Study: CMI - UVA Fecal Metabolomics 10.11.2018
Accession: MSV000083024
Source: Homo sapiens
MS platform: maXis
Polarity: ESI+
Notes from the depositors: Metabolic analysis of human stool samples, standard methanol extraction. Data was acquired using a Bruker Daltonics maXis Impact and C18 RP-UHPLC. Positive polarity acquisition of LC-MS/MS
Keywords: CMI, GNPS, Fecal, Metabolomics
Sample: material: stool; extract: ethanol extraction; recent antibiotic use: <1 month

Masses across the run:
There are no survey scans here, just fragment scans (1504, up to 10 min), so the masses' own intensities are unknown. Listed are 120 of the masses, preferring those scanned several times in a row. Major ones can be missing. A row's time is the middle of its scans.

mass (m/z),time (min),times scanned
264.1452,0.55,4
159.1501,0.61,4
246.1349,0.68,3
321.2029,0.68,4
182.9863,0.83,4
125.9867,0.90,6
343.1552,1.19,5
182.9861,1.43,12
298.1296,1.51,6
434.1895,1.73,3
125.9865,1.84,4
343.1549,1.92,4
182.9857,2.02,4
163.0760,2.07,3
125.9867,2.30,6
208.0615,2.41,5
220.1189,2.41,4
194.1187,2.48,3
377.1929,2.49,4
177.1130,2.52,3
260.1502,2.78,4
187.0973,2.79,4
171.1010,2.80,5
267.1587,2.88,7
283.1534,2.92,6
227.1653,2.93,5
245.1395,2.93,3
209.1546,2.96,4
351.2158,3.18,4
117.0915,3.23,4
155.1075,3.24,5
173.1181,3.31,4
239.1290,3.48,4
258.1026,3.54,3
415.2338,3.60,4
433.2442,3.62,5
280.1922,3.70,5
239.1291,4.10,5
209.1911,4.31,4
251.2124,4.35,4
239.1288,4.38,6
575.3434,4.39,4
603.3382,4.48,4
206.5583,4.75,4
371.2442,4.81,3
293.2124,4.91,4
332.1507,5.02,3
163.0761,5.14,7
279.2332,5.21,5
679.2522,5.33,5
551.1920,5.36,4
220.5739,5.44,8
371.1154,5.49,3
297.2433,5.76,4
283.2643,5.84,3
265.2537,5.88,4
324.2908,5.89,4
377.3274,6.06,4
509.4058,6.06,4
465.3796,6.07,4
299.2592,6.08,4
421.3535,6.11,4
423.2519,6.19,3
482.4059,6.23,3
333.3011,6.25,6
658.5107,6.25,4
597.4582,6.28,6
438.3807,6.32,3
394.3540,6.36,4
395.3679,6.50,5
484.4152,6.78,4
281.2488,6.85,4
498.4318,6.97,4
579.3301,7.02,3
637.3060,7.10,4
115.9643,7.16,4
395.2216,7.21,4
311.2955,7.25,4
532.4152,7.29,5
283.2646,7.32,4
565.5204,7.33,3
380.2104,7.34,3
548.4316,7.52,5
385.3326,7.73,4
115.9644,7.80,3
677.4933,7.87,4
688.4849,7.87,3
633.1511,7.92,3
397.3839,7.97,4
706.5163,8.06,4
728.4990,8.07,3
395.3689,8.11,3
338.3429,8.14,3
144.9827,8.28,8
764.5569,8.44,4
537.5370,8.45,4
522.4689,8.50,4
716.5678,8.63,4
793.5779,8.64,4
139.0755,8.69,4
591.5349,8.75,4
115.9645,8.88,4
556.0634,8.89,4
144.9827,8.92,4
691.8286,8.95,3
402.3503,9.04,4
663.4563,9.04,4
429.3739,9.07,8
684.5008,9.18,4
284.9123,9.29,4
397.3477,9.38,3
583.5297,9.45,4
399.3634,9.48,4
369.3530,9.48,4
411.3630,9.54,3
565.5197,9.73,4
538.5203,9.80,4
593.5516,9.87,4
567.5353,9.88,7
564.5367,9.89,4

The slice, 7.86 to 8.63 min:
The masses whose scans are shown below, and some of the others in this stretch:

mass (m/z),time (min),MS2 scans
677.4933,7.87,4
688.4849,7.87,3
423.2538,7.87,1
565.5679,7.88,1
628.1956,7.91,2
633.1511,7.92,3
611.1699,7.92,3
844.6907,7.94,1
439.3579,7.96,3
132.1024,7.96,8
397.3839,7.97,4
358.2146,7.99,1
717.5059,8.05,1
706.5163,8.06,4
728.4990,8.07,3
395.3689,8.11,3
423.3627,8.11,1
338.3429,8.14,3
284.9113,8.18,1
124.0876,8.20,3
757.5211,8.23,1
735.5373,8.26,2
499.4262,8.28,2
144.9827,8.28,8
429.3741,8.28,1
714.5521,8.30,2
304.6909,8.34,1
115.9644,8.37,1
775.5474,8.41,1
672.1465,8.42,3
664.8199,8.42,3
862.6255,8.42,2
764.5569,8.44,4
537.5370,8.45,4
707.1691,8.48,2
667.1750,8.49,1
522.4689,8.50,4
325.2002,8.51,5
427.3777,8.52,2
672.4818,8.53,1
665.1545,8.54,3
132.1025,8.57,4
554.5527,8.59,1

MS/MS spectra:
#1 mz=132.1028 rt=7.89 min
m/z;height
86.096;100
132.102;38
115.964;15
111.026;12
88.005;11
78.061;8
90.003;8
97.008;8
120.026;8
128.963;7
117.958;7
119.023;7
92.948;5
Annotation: Likely formula C6H13NO2 ([M+H]+, ion C6H14NO2+). Confidence 0.96.
Peak formulas, by exact mass: 86.096 C5H12N+; 132.102 C6H14NO2+ precursor
Structure candidates for C6H13NO2 [M+H]+, most likely first: Leucine, CC(C)CC(N)C(=O)O, p=0.42; Isoleucine, CCC(C)C(N)C(=O)O, p=0.12; other, p=0.46

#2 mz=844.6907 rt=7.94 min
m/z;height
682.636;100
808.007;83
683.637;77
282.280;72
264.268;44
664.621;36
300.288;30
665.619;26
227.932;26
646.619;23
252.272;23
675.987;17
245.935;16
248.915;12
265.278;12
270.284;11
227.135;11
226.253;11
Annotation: Likely the lipid HexCer 42:1;O4 (C48H93NO10, [M+H]+). Confidence 0.89.
Peak formulas, by exact mass: 226.253 C15H32N+; 264.268 C18H34N+; 282.280 C18H36NO+; 646.619 C42H80NO3+; 664.621 C42H82NO4+; 682.636 C42H84NO5+; 683.637 C46H83O3+

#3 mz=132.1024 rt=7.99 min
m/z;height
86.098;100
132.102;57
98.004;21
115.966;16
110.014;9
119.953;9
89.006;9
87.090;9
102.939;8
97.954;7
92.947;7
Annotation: Likely formula C6H13NO2 ([M+H]+, ion C6H14NO2+). Confidence 0.94.
Peak formulas, by exact mass: 86.098 C5H12N+; 132.102 C6H14NO2+ precursor
Structure candidates for C6H13NO2 [M+H]+, most likely first: Leucine, CC(C)CC(N)C(=O)O, p=0.50; Isoleucine, CCC(C)C(N)C(=O)O, p=0.07; other, p=0.43

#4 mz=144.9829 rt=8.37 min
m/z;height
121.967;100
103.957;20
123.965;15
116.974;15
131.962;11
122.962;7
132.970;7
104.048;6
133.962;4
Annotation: Likely inorganic or metal-containing ion. Confidence 0.80.

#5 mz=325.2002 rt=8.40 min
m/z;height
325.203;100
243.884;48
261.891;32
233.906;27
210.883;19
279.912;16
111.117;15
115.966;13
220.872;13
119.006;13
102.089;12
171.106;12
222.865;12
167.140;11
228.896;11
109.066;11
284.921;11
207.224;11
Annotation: Ion formula probably C18H29O5+. This spectrum alone may not be enough to confirm it. Much of the strong signal is not assigned to this ion.

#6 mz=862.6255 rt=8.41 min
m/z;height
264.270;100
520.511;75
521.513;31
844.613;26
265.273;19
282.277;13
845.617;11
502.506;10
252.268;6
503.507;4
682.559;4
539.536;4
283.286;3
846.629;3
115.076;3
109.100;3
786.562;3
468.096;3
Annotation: Hex2Cer 18:1;O2/16:0, C46H87NO13, [M+H]+ (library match). Class: dihexosylceramide.
Peak formulas, by exact mass: 252.268 C17H34N+; 264.270 C18H34N+; 520.511 C34H66NO2+; 682.559 C40H76NO7+; 844.613 C46H86NO12+

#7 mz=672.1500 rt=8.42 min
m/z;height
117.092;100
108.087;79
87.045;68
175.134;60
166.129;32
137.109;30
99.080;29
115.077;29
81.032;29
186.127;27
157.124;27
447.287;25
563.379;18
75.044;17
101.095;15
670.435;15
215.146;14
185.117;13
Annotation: Fragments with one fitting formula: 117.092 C6H13O2+, 115.077 C6H11O2+, 87.045 C4H7O2+, 75.044 C3H7O2+. No confident formula. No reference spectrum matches.

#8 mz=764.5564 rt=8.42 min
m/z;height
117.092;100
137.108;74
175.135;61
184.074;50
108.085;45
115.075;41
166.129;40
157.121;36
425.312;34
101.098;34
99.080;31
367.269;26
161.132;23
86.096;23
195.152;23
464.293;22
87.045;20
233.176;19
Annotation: Ion formula probably C44H79NO7P+. A better scan would help confirm this. Confidence 0.71.
Peak formulas, by exact mass: 86.096 C5H12N+; 87.045 C4H7O2+; 99.080 C6H11O+; 115.075 C6H11O2+; 117.092 C6H13O2+; 161.132 C12H17+; 175.135 C12H17N+•; 184.074 C5H15NO4P+; 233.176 C12H25O4+; 464.293 C26H43NO4P+

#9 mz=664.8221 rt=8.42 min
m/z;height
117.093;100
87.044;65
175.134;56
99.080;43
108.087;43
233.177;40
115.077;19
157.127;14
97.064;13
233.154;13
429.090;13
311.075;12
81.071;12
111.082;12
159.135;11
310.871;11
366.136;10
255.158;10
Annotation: Fragments with one fitting formula: 111.082 C7H11O+, 87.044 C4H7O2+, 81.071 C6H9+. No confident formula. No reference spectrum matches.

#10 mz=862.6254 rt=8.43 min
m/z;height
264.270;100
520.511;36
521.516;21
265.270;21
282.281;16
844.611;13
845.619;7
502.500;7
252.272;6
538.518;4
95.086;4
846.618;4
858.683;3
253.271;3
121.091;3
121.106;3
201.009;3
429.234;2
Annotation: Tentative: Hex2Cer 18:1;O2/16:0 (C46H87NO13, [M+H]+). Compound class: dihexosylceramide.
Peak formulas, by exact mass: 95.086 C7H11+; 264.270 C18H34N+; 282.281 C18H36NO+; 502.500 C34H64NO+; 520.511 C34H66NO2+; 538.518 C34H68NO3+; 844.611 C46H86NO12+

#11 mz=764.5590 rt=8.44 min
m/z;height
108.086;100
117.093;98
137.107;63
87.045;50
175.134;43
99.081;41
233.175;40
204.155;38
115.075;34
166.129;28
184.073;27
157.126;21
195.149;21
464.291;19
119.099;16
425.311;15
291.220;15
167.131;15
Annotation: Ion formula probably C44H79NO7P+. A better scan would help confirm this.

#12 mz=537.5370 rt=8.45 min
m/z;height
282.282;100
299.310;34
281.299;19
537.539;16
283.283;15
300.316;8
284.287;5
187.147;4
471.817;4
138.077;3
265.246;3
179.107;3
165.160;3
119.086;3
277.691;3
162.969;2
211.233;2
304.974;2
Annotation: Ion formula probably C34H69N2O2+. A better scan would help confirm this. Much of the strong signal is not assigned to this ion.

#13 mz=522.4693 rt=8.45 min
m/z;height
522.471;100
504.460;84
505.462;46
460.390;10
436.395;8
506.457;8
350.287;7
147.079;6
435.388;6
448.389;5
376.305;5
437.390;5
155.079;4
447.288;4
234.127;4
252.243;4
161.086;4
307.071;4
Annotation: Ion formula probably C36H60NO+. A better scan would help confirm this. Confidence 0.79.
Peak formulas, by exact mass: 350.287 C25H36N+; 436.395 C31H50N+; 504.460 C36H58N+; 522.471 C36H60NO+ precursor

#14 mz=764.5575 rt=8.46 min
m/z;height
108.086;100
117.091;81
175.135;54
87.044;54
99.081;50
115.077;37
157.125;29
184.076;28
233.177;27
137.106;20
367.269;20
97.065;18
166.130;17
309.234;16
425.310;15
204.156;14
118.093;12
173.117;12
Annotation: Ion formula probably C44H79NO7P+. A better scan would help confirm this. Confidence 0.72.
Peak formulas, by exact mass: 87.044 C4H7O2+; 97.065 C6H9O+; 99.081 C6H11O+; 115.077 C6H11O2+; 117.091 C6H13O2+; 173.117 C9H17O3+; 175.135 C9H19O3+; 184.076 C12H10NO+; 233.177 C12H25O4+

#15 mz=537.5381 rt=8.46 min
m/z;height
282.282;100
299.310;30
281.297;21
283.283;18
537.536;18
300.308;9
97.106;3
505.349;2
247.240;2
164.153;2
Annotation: The ion is C34H69N2O2+. A better scan would help confirm this.

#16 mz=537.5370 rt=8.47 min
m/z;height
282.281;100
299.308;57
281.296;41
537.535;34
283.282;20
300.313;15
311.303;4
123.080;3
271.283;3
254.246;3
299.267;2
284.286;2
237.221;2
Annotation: Tentatively N-[2-(hexadecanoylamino)ethyl]hexadecanamide, CCCCCCCCCCCCCCCC(=O)NCCNC(=O)CCCCCCCCCCCCCCC or a related isomer (C34H68N2O2, [M+H]+). Confidence 0.66. Class: Fatty Acyls.
Peak formulas, by exact mass: 281.296 C18H37N2+; 282.281 C18H36NO+; 299.308 C18H39N2O+; 537.535 C34H69N2O2+ precursor

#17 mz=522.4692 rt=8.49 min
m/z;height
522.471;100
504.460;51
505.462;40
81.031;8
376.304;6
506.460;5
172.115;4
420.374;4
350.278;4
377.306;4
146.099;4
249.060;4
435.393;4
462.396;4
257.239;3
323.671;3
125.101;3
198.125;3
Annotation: Ion formula probably C36H60NO+. Confidence 0.61.
Peak formulas, by exact mass: 504.460 C36H58N+; 505.462 C36H59N+•; 522.471 C36H60NO+ precursor

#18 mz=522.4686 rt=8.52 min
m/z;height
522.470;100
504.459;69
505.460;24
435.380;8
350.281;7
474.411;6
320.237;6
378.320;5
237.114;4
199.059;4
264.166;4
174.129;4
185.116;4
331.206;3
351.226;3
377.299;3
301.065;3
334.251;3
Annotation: Ion formula probably C36H60NO+. Confidence 0.81.
Peak formulas, by exact mass: 174.129 C12H16N+; 474.411 C34H52N+; 504.459 C36H58N+; 522.470 C36H60NO+ precursor
Structure candidates for C36H59NO [M+H]+, most likely first: CCCCCCCCCCN(CCCCCCCCCC)CC(O)c1cc2c(c3ccccc13)CCCC2, p=0.10; 2-(dibenzylamino)docosan-3-ol, CCCCCCCCCCCCCCCCCCCC(O)C(C)N(Cc1ccccc1)Cc1ccccc1, p=0.03; other, p=0.87

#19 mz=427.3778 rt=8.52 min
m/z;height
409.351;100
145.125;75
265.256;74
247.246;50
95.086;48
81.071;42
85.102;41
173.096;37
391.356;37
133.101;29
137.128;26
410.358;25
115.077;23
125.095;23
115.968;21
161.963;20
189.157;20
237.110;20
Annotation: Neutral losses: 2 H2O to 391.356. Fragments with one fitting formula: 133.101 C10H13+, 95.086 C7H11+, 85.102 C6H13+, 81.071 C6H9+. No confident formula. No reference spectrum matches.

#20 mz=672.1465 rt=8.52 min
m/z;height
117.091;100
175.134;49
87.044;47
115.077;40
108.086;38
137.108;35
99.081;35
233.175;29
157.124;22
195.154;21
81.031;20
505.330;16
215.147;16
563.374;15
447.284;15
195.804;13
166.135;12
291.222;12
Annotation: Fragments with one fitting formula: 137.108 C8H13N2+, 115.077 C6H11O2+, 87.044 C4H7O2+. No confident formula. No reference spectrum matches.

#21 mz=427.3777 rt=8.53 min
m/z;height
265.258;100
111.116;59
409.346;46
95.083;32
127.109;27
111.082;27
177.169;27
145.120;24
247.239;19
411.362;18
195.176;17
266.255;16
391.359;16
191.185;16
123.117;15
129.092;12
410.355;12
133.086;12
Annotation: Fragments with one fitting formula: 129.092 C7H13O2+, 123.117 C9H15+, 111.116 C8H15+. No confident formula. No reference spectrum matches.

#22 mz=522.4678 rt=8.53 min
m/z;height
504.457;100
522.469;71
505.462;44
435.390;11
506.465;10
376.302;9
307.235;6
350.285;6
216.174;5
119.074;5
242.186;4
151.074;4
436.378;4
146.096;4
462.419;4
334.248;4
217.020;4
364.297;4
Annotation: Ion formula probably C36H60NO+. Confidence 0.79.
Peak formulas, by exact mass: 146.096 C10H12N+; 216.174 C15H22N+; 350.285 C25H36N+; 504.457 C36H58N+; 522.469 C36H60NO+ precursor

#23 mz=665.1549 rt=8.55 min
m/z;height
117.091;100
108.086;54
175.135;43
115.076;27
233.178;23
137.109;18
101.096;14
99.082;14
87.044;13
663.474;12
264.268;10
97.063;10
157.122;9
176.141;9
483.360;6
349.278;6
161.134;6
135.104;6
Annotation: Fragments with one fitting formula: 161.134 C12H17+, 137.109 C8H13N2+, 87.044 C4H7O2+. No confident formula. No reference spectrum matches.

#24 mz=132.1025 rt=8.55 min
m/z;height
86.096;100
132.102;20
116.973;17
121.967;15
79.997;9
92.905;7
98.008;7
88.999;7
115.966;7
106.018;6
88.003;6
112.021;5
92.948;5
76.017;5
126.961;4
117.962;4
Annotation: Likely formula C6H13NO2 ([M+H]+, ion C6H14NO2+). Confidence 0.84. Class: Carboxylic acids and derivatives. A better scan would help confirm this.
Peak formulas, by exact mass: 86.096 C5H12N+; 132.102 C6H14NO2+ precursor
Structure candidates for C6H13NO2 [M+H]+, most likely first: Isoleucine, CCC(C)C(N)C(=O)O, p=0.04; Leucine, CC(C)CC(N)C(=O)O, p=0.03; 2-(propylamino)propanoic acid, CCCNC(C)C(=O)O, p=0.03; other, p=0.90

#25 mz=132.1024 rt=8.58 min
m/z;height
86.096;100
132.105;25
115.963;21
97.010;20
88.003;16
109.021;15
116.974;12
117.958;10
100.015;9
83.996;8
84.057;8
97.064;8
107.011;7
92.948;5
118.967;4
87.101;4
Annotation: Likely formula C6H13NO2 ([M+H]+, ion C6H14NO2+). Confidence 0.94. Class: Carboxylic acids and derivatives.
Peak formulas, by exact mass: 86.096 C5H12N+
Structure candidates for C6H13NO2 [M+H]+, most likely first: Leucine, CC(C)CC(N)C(=O)O, p=0.50; Isoleucine, CCC(C)C(N)C(=O)O, p=0.07; other, p=0.43

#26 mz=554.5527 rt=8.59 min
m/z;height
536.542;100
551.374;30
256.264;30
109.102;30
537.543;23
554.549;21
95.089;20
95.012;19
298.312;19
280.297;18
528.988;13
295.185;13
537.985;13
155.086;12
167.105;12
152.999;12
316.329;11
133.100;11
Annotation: Ion formula probably C35H72NO3+.

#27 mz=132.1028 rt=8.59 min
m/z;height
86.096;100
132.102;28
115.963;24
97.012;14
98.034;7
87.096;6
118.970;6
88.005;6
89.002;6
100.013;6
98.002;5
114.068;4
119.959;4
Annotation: Tentatively Leucine, CC(C)CC(N)C(=O)O or a related isomer (C6H13NO2, [M+H]+). Confidence 0.51. Class: Carboxylic acids and derivatives.
Peak formulas, by exact mass: 86.096 C5H12N+; 132.102 C6H14NO2+ precursor

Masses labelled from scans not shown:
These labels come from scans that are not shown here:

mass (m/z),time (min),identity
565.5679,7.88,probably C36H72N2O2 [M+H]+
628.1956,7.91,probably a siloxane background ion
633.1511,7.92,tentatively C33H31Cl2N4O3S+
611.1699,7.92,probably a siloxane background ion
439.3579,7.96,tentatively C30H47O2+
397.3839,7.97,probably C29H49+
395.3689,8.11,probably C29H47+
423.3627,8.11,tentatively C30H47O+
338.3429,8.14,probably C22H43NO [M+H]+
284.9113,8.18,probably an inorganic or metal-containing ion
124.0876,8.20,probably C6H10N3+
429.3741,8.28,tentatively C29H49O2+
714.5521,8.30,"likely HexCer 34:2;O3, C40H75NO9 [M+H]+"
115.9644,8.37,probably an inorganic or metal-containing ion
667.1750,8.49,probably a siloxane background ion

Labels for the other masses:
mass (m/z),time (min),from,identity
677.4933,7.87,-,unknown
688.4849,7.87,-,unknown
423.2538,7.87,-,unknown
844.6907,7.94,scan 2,"likely HexCer 42:1;O4, C48H93NO10 [M+H]+"
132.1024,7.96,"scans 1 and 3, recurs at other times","probably C6H13NO2 [M+H]+ (perhaps background, or a peak's tail)"
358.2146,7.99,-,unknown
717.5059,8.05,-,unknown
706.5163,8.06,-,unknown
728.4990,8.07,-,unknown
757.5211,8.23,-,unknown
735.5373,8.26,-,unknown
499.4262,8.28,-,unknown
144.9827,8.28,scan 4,probably an inorganic or metal-containing ion
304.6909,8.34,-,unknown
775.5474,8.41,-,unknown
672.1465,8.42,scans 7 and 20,unknown
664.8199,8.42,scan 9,unknown
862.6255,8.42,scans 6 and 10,"putatively Hex2Cer 18:1;O2/16:0, C46H87NO13 [M+H]+"
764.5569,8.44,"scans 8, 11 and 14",tentatively C44H79NO7P+
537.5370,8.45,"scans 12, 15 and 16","tentatively N-[2-(hexadecanoylamino)ethyl]hexadecanamide or an isomer, C34H68N2O2 [M+H]+, usually a lab contaminant"
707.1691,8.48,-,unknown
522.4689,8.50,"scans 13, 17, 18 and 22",tentatively C36H60NO+
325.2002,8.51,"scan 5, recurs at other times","tentatively C18H29O5+ (the spectrum may be mixed) (perhaps background, or a peak's tail)"
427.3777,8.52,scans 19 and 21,unknown
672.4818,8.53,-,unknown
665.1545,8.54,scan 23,unknown
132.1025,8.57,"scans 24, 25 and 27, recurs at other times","tentatively Leucine or an isomer, C6H13NO2 [M+H]+ (perhaps background, or a peak's tail)"
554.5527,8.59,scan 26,tentatively C35H72NO3+